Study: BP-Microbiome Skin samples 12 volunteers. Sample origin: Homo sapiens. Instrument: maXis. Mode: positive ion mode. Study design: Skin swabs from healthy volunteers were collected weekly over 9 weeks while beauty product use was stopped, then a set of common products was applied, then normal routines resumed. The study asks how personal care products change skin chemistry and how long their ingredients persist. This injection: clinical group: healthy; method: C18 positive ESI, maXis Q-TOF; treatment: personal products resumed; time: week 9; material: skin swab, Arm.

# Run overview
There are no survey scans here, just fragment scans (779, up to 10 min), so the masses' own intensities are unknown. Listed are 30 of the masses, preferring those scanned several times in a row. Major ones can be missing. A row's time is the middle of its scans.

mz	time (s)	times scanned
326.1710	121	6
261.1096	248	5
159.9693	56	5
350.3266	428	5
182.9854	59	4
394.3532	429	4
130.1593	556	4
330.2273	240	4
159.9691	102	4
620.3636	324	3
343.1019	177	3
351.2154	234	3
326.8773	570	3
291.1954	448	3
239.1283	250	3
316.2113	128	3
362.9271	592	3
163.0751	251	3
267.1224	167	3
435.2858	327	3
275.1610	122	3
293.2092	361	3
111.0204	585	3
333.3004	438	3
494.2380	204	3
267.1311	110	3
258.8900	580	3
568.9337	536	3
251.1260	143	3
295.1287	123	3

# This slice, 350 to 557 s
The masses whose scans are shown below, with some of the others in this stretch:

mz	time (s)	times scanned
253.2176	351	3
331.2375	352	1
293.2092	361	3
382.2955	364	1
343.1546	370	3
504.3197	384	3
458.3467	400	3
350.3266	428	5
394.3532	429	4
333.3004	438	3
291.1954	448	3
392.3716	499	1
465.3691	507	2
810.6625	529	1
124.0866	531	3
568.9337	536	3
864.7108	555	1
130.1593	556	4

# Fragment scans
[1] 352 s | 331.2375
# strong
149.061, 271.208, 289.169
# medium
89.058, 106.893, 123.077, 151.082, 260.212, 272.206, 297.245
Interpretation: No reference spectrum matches. No formula scored well. By mass alone: 89.058 C4H9O2+. Often a marker: 89.058 (polyethylene glycol unit); isomers are possible.

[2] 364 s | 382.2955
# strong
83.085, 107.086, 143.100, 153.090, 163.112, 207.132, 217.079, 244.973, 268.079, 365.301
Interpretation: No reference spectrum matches. Formula candidates: C22H40NO4+, score 0.17. By mass alone: 107.086 C8H11+, 83.085 C6H11+.

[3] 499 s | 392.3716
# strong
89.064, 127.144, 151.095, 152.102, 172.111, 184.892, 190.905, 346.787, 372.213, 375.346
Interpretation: Composition C22H50NO4+; not identified further. This scan alone may not settle the call. Much of the strong signal is not assigned to this ion.

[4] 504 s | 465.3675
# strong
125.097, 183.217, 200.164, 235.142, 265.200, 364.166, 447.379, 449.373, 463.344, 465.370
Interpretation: Best ion formula, uncertain: C30H50NaO2+. This ion alone may not settle the call. Much of the strong signal is not assigned to this ion.

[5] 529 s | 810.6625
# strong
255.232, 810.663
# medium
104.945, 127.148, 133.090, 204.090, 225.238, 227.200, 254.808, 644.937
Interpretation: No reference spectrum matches. No formula scored well. By mass alone: 127.148 C9H19+.

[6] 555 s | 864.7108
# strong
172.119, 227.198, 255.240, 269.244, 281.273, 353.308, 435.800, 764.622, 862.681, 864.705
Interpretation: Best ion formula, uncertain: C55H94NO6+. Much of the strong signal is not assigned to this ion.

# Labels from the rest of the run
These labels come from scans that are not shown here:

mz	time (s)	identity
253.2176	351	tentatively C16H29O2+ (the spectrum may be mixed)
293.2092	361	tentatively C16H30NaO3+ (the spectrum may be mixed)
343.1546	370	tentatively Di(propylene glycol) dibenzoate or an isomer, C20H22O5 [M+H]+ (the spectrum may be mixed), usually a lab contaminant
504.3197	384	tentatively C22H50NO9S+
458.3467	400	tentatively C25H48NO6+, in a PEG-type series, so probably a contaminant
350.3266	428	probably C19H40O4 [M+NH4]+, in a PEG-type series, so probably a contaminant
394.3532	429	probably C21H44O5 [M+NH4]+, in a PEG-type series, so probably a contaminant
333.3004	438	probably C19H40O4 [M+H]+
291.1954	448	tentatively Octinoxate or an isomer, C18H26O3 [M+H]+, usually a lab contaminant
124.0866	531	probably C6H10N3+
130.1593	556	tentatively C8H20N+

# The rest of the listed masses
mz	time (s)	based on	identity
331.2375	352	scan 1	unknown
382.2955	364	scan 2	unknown
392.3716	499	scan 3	probably C22H50NO4+ (the spectrum may be mixed)
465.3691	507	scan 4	tentatively C30H50NaO2+ (the spectrum may be mixed)
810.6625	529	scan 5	unknown
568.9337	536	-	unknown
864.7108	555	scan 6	tentatively C55H94NO6+ (the spectrum may be mixed)